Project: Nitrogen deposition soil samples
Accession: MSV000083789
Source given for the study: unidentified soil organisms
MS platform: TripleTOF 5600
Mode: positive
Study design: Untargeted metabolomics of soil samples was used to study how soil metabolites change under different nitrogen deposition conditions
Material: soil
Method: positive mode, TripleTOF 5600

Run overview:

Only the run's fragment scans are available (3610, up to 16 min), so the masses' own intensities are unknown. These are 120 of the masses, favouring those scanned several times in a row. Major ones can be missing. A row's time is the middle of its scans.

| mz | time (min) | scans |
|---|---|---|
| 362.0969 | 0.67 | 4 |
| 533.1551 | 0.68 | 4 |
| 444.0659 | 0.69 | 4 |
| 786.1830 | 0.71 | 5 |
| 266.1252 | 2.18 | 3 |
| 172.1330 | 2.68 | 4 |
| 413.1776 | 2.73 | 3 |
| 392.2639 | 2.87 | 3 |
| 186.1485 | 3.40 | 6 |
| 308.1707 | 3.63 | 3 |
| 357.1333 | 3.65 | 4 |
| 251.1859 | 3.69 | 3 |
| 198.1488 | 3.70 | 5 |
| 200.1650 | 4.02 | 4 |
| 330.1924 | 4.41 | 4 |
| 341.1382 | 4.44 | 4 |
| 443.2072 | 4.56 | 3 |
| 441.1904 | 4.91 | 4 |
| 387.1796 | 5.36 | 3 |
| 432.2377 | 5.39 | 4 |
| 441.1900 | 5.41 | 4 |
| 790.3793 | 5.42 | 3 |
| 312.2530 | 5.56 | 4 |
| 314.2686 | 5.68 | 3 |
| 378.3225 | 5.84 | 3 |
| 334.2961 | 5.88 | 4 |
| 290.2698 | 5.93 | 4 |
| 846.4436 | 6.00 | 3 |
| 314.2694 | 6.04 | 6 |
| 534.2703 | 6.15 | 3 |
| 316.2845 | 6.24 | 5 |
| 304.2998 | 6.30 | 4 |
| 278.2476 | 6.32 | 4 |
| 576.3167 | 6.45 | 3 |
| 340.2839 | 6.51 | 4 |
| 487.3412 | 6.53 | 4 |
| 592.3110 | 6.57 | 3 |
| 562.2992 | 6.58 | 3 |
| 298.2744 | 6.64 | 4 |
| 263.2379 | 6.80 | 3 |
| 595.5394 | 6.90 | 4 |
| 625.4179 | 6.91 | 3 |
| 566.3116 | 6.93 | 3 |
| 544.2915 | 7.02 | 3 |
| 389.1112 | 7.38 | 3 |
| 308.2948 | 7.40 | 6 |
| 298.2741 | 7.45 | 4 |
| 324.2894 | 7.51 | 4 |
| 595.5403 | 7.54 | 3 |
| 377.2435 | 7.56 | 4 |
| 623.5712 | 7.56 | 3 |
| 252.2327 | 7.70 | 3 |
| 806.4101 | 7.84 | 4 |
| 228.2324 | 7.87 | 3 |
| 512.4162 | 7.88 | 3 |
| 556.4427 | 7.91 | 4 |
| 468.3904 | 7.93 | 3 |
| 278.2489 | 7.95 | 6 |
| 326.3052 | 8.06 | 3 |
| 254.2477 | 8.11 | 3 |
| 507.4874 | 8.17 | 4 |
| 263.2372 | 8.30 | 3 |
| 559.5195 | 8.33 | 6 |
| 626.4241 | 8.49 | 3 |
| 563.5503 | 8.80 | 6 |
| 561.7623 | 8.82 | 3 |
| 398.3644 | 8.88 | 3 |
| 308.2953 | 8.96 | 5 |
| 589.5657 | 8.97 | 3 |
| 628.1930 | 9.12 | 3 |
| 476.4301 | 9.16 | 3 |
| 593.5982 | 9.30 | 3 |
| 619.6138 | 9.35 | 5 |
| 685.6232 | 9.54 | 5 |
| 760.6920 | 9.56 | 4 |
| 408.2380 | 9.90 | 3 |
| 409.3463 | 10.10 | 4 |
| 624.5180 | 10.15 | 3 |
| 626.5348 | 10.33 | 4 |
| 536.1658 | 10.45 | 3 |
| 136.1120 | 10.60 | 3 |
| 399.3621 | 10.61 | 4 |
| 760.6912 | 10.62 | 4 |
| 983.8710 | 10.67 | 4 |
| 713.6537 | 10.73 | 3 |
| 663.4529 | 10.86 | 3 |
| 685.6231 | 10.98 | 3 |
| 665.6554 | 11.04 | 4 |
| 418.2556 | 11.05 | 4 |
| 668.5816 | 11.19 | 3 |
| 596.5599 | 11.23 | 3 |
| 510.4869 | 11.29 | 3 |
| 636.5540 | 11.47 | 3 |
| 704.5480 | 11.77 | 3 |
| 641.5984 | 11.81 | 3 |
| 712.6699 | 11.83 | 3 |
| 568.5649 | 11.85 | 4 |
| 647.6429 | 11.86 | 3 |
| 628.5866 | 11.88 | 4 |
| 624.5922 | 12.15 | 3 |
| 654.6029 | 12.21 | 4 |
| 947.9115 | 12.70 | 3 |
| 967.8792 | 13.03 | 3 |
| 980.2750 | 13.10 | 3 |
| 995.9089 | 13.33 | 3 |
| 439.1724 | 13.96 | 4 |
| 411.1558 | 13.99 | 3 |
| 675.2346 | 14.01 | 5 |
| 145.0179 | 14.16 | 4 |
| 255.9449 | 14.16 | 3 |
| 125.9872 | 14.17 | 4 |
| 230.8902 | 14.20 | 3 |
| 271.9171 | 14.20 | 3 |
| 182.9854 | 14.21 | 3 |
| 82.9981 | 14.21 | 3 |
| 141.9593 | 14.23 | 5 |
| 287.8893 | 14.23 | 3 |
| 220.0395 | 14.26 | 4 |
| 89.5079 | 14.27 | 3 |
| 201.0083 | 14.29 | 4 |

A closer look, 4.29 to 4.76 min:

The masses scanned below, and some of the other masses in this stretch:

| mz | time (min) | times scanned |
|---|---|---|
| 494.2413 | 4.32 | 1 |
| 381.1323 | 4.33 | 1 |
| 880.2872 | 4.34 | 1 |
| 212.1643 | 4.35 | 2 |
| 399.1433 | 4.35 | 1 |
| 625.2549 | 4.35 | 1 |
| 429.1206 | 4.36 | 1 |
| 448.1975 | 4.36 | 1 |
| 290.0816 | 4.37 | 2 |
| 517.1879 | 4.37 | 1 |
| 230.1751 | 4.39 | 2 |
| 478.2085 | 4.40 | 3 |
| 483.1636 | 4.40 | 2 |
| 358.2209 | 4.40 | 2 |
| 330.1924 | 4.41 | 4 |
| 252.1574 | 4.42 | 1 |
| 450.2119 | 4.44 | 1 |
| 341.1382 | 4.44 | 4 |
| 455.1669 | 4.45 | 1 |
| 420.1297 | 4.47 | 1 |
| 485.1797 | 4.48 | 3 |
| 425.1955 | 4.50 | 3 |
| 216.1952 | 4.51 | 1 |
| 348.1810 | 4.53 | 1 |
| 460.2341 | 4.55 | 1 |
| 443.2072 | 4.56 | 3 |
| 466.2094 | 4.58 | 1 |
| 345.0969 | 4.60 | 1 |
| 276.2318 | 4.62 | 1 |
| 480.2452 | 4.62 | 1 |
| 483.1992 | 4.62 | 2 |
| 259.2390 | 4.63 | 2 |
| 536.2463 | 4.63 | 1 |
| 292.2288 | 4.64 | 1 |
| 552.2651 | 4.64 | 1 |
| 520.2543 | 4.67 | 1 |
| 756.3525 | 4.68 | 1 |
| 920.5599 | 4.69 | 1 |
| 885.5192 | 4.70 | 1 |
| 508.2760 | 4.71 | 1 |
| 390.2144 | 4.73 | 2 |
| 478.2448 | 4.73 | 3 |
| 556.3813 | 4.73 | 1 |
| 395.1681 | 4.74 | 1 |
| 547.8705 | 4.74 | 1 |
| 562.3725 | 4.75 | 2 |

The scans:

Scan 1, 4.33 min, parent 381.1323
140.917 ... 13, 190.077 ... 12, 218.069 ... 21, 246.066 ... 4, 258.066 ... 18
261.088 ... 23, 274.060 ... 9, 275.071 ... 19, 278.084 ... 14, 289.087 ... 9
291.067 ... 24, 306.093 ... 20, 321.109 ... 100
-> Composition C22H21O6+; not identified further. Another ion of the same compound would help confirm this. Confidence 0.93.

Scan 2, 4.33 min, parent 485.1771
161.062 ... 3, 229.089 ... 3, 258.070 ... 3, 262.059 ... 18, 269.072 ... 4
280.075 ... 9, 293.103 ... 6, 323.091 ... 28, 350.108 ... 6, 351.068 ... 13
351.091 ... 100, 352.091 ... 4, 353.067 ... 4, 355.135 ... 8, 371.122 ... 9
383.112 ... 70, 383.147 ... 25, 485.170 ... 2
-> Tentative formulas, best first: C21H29N2O11+, score 0.15. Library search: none.

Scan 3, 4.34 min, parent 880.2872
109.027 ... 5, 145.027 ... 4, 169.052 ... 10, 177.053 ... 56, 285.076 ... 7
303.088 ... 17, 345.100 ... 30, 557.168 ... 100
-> Composition C40H50NO21+; not identified further. Confidence 1.00. Likely class: Carboxylic acids and derivatives.

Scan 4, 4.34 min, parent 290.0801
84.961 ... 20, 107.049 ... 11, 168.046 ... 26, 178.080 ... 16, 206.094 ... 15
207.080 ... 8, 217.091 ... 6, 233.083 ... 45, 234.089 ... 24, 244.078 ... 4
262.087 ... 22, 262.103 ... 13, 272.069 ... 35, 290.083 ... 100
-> Losses from the precursor: H2O to 272.069, CO to 262.087. Fragment formulas: 272.069 C18H10NO2+, 262.087 C17H12NO2+, 234.089 C16H12NO+, 207.080 C15H11O+. C18H12NO3+; most likely C18H11NO3 as [M+H]+. No structure assigned. Confidence 0.83.

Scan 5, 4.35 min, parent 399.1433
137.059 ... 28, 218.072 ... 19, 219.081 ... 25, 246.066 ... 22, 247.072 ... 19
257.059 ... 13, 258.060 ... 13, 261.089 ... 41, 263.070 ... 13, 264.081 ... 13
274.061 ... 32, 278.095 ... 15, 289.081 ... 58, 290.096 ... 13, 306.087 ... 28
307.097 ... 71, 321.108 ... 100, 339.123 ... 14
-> Losses from the precursor: C2H4O2 to 339.123, C6H12O6 to 219.081. Fragments: 307.097 C19H15O4+, 261.089 C18H13O2+. Composition C22H23O7+; not identified further. Confidence 1.00.

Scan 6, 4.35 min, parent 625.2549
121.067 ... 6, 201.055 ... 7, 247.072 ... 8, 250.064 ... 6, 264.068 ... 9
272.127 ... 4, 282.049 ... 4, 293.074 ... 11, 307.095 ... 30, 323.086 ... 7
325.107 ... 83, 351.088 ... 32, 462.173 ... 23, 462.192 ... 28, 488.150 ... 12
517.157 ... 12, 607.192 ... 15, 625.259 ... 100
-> Likely Grossamide or its isomer, COc1cc(C2Oc3c(OC)cc(C=CC(=O)NCCc4ccc(O)cc4)cc3C2C(=O)NCCc2ccc(O)cc2)ccc1O or a close isomer (C36H36N2O8, [M+H]+). Confidence 0.85.
Ranked candidates for C36H36N2O8 [M+H]+: 25% Grossamide or its isomer, COc1cc(C2Oc3c(OC)cc(C=CC(=O)NCCc4ccc(O)cc4)cc3C2C(=O)NCCc2ccc(O)cc2)ccc1O; 3% COc1cc(O)cc(C2Oc3c(OC)cc(C=CC(=O)NCCc4ccc(O)cc4)cc3C2C(=O)NCCc2ccc(O)cc2)c1; 72% none of these

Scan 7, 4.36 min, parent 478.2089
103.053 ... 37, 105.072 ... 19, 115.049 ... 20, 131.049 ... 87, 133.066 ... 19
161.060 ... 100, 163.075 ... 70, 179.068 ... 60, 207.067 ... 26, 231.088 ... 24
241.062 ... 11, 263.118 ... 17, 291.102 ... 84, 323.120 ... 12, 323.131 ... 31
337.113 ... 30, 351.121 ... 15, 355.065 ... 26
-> Fragments: 161.060 C10H9O2+, 131.049 C9H7O+. Composition C24H32NO9+; not identified further. Confidence 0.99.

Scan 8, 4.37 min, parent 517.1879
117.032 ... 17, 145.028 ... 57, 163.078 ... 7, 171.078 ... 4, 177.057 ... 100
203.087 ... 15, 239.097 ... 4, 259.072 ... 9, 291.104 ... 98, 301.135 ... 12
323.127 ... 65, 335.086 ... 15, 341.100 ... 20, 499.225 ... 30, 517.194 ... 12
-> Assigned product ions: 341.100 C19H17O6+, 323.127 C20H19O4+, 291.104 C19H15O3+, 203.087 C16H11+, 145.028 C9H5O2+, 117.032 C8H5O+. Best ion formula, uncertain: C30H29O8+. Confidence 0.73.

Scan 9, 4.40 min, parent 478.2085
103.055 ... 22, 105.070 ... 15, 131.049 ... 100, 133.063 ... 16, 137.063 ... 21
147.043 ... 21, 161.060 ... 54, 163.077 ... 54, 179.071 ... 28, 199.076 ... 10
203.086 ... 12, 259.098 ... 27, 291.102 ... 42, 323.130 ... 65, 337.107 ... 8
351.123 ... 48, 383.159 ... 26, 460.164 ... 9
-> Assigned product ions: 163.077 C10H11O2+, 161.060 C10H9O2+, 131.049 C9H7O+. Composition C24H32NO9+; not identified further. Confidence 0.99.

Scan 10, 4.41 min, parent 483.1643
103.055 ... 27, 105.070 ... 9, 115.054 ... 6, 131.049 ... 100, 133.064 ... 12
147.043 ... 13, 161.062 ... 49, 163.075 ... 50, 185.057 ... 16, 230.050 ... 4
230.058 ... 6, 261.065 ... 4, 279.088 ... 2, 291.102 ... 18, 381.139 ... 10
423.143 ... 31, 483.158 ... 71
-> C24H28NaO9+; most likely C24H28O9 as [M+Na]+. No structure assigned. Confidence 0.95.
Ranked candidates for C24H28O9 [M+Na]+: 50% COc1cc(C(O)C(COC(C)=O)Oc2ccc(C=CCOC(C)=O)cc2OC)ccc1O; 4% COc1cc(C(O)C(COC(C)=O)Oc2ccc(C=CCOC(C)=O)cc2)cc(OC)c1O; 46% none of these

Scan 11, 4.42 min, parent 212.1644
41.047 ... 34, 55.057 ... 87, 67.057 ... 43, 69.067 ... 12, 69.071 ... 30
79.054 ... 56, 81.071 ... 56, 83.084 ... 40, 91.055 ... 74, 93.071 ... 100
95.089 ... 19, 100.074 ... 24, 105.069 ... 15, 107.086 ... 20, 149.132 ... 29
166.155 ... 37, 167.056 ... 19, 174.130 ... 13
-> Fragment formulas: 93.071 C7H9+, 91.055 C7H7+, 81.071 C6H9+. Composition C12H22NO2+; not identified further. Confidence 0.99.

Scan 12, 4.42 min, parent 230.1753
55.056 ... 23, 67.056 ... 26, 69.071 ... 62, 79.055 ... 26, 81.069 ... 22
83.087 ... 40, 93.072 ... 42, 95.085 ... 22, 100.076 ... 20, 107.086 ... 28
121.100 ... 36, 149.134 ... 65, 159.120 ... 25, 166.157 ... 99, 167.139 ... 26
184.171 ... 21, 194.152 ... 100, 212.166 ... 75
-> Losses from the precursor: H2O to 212.166. Composition C12H24NO3+; not identified further. This scan alone may not settle the call.

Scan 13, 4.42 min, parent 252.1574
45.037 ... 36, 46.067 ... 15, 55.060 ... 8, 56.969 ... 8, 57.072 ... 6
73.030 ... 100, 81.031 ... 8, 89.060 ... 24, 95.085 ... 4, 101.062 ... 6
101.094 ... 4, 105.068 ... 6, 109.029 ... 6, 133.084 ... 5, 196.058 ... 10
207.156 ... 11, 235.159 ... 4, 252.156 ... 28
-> Composition C12H23NNaO3+; not identified further. Another ion of the same compound would help confirm this. Much of the strong signal is not assigned to this ion.

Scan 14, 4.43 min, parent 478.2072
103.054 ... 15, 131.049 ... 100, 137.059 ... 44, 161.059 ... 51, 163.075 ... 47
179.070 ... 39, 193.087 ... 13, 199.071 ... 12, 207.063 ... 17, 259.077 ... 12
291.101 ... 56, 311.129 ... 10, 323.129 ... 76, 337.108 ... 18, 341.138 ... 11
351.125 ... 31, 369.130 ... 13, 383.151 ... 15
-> Elutes with scan 10, and together they fit one molecule, C24H28O9, as [M+Na]+ there and [M+NH4]+ here. [M+NH4]+ of C24H28O9; best candidate, uncertain: COc1cc(C(O)C(COC(C)=O)Oc2ccc(C=CCOC(C)=O)cc2OC)ccc1O. Confidence 0.50.
Ranked candidates for C24H28O9 [M+NH4]+: 50% COc1cc(C(O)C(COC(C)=O)Oc2ccc(C=CCOC(C)=O)cc2OC)ccc1O; 3% COc1cc(C(O)C(COC(C)=O)Oc2ccc(C=CCOC(C)=O)cc2)cc(OC)c1O; 47% none of these

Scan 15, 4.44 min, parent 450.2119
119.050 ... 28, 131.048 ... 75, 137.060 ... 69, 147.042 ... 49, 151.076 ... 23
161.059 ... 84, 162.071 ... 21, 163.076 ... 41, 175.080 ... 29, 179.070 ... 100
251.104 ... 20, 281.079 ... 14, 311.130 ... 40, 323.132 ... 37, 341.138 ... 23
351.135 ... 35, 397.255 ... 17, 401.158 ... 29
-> Peaks explained: 179.070 C10H11O3+, 161.059 C10H9O2+, 131.048 C9H7O+. Best ion formula, uncertain: C23H32NO8+. Confidence 0.58.

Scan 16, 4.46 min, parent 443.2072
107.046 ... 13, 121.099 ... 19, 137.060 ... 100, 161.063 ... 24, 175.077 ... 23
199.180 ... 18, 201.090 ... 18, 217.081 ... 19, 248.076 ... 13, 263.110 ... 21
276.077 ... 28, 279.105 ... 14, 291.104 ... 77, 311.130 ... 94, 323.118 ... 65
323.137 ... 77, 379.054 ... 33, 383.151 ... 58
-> Best ion formula, uncertain: C25H31O7+. This scan alone may not settle the call.

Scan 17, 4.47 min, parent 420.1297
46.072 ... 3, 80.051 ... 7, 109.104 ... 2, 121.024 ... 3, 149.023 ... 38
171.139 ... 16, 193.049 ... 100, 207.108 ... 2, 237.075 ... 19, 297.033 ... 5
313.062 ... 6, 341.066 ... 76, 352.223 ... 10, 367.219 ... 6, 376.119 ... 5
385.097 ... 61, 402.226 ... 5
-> [M+NH4]+ of C20H18O9; best candidate, uncertain: O=C(O)c1ccc(C(=O)OCCOC(=O)c2ccc(C(=O)OCCO)cc2)cc1. Confidence 0.60. Likely class: Benzene and substituted derivatives.
Ranked candidates for C20H18O9 [M+NH4]+: 60% O=C(O)c1ccc(C(=O)OCCOC(=O)c2ccc(C(=O)OCCO)cc2)cc1; 5% O=C(O)c1cccc(C(=O)OCCOC(=O)c2ccc(C(=O)OCCO)cc2)c1; 35% none of these

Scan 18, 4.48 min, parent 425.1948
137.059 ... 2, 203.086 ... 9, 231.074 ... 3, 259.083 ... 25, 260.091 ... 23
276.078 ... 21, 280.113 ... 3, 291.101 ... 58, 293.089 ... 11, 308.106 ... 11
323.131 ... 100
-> Fragments: 323.131 C20H19O4+, 291.101 C19H15O3+, 203.086 C16H11+. Composition C25H29O6+; not identified further. Confidence 0.97.

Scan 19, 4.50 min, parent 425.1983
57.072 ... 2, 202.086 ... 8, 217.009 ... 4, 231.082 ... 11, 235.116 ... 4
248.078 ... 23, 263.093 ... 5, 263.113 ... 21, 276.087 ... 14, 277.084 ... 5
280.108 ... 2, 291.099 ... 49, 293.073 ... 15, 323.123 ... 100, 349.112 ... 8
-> Best ion formula, uncertain: C25H29O6+. Another ion of the same compound would help confirm this. Much of the strong signal is not assigned to this ion.

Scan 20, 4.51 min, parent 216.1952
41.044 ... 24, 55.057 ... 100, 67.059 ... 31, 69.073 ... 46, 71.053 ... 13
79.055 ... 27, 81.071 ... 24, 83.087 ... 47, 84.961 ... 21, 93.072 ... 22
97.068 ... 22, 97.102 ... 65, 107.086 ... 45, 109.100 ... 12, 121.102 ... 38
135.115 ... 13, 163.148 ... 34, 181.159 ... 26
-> Losses from the precursor: H2O + NH3 to 181.159. Composition C12H26NO2+; not identified further. This scan alone may not settle the call. Much of the strong signal is not assigned to this ion.

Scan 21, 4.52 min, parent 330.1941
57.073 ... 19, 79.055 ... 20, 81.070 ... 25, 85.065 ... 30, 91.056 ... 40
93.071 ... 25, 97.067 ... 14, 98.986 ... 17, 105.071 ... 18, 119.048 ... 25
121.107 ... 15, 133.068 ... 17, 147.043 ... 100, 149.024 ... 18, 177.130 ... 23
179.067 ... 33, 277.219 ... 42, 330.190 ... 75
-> Small ions: 93.071 C7H9+, 81.070 C6H9+, 79.055 C6H7+. No formula scored well. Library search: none.

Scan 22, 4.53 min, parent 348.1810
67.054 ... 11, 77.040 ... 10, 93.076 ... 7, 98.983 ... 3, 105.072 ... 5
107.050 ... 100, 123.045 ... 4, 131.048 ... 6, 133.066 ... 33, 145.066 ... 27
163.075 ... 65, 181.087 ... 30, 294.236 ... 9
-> C19H26NO5+; most likely C19H22O5 as [M+NH4]+. No structure assigned. Confidence 0.89. Likely class: Benzene and substituted derivatives.
Ranked candidates for C19H22O5 [M+NH4]+: 59% OCC(O)COc1ccc(Cc2ccc(OCC3CO3)cc2)cc1; 41% none of these

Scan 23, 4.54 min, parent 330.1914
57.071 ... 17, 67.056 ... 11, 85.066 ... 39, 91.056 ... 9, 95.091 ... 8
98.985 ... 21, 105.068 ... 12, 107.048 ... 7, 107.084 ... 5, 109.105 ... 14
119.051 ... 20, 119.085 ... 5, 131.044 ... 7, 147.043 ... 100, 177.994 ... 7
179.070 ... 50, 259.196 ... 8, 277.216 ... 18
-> Small ions: 85.066 C5H9O+, 67.056 C5H7+, 57.071 C4H9+. No formula scored well. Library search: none.

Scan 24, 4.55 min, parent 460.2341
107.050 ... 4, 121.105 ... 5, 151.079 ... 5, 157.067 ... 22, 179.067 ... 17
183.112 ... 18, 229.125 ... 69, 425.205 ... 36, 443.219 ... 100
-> Composition C25H34NO7+; not identified further. This scan alone may not settle the call. Much of the strong signal is not assigned to this ion.

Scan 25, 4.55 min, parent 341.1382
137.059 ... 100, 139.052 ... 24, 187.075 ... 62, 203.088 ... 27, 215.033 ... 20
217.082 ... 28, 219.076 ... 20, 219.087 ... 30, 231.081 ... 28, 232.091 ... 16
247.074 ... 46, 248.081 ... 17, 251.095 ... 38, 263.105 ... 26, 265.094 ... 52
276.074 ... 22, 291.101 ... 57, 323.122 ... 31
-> Assigned product ions: 291.101 C19H15O3+, 247.074 C17H11O2+, 187.075 C12H11O2+, 137.059 C8H9O2+. Composition C20H21O5+; not identified further. Confidence 0.99.

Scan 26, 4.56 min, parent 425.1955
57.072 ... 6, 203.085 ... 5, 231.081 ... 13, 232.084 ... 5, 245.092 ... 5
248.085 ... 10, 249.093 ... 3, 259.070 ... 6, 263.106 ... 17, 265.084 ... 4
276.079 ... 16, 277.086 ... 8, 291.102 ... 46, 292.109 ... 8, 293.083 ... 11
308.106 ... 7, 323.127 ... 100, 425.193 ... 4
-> C25H29O6+; most likely C25H28O6 as [M+H]+. No structure assigned. Confidence 0.71.

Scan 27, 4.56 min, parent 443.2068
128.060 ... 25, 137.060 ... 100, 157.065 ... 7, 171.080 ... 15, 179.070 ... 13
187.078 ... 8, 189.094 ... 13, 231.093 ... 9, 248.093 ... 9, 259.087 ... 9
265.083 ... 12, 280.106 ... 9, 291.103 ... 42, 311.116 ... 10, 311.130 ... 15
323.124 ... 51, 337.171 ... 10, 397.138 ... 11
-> Best ion formula, uncertain: C25H31O7+.

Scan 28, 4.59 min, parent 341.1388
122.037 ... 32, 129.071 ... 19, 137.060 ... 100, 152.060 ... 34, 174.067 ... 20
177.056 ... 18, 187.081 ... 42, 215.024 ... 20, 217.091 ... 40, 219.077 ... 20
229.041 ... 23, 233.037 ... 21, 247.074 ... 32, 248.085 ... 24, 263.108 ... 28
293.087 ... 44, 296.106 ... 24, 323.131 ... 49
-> C20H21O5+; most likely C20H20O5 as [M+H]+. No structure assigned.

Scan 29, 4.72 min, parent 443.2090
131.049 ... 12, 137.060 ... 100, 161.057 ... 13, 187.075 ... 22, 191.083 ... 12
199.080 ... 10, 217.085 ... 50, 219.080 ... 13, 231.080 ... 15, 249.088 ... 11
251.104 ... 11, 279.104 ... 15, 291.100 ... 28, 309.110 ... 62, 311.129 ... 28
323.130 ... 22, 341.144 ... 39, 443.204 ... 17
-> Best ion formula, uncertain: C25H31O7+. This scan alone may not settle the call. Confidence 0.74.

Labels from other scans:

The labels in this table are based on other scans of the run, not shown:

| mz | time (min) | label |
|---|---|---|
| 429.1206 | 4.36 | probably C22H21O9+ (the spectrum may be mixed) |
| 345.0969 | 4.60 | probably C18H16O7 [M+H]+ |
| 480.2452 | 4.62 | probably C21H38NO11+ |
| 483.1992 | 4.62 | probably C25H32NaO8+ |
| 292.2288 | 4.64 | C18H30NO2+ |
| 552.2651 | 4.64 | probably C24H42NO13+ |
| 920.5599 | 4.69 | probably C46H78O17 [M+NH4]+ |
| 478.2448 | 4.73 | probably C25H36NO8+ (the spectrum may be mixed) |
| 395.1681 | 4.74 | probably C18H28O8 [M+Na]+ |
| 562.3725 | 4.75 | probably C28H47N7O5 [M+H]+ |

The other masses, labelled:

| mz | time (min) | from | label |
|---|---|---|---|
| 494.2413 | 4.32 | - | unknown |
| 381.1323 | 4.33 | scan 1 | probably C22H21O6+ |
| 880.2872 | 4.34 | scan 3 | C40H50NO21+ |
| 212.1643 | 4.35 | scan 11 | C12H22NO2+ |
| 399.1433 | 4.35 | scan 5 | C22H23O7+ |
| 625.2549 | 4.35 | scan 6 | likely Grossamide or its isomer, C36H36N2O8 [M+H]+ |
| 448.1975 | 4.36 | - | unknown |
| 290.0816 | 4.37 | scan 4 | probably C18H11NO3 [M+H]+ |
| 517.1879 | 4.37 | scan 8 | tentatively C30H29O8+ |
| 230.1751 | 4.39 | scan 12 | probably C12H24NO3+ |
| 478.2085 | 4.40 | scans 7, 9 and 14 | tentatively COc1cc(C(O)C(COC(C)=O)Oc2ccc(C=CCOC(C)=O)cc2OC)ccc1O, C24H28O9 [M+NH4]+ |
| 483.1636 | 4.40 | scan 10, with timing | probably [M+Na]+ of the molecule that gives 478.2085 (C24H28O9) |
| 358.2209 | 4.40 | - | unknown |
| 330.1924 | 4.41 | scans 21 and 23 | unknown |
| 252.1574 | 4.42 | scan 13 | probably C12H23NNaO3+ (the spectrum may be mixed) |
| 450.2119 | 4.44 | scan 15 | tentatively C23H32NO8+ |
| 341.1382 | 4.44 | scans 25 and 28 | probably C20H20O5 [M+H]+ |
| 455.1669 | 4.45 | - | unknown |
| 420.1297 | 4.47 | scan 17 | tentatively O=C(O)c1ccc(C(=O)OCCOC(=O)c2ccc(C(=O)OCCO)cc2)cc1, C20H18O9 [M+NH4]+, usually a lab contaminant |
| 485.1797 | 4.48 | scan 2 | unknown |
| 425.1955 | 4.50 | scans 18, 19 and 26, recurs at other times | probably C25H28O6 [M+H]+ (perhaps background, or a peak's tail) |
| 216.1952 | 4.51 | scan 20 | probably C12H26NO2+ (the spectrum may be mixed) |
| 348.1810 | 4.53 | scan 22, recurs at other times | probably C19H22O5 [M+NH4]+ (perhaps background, or a peak's tail) |
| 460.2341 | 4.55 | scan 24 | probably C25H34NO7+ (the spectrum may be mixed) |
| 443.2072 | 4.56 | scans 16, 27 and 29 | tentatively C25H31O7+ |
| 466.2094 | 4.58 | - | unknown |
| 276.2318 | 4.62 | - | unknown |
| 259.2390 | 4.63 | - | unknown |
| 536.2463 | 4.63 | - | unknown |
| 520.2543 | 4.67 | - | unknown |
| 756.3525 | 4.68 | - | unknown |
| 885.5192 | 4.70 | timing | probably [M+H-H2O]+ of the molecule that gives 920.5599 (C46H78O17) |
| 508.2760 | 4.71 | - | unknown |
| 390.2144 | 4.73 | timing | probably [M+NH4]+ of the molecule that gives 395.1681 (C18H28O8) |
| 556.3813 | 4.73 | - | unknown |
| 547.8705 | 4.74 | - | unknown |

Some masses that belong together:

- At 4.40 min, 2 masses probably come from one molecule, tentatively COc1cc(C(O)C(COC(C)=O)Oc2ccc(C=CCOC(C)=O)cc2OC)ccc1O (C24H28O9): 478.2085 [M+NH4]+ and 483.1636 [M+Na]+.
- At 4.69 min, 2 masses probably come from one molecule, C46H78O17: 920.5599 [M+NH4]+ and 885.5192 [M+H-H2O]+.
- At 4.74 min, 2 masses probably come from one molecule, C18H28O8: 395.1681 [M+Na]+ and 390.2144 [M+NH4]+.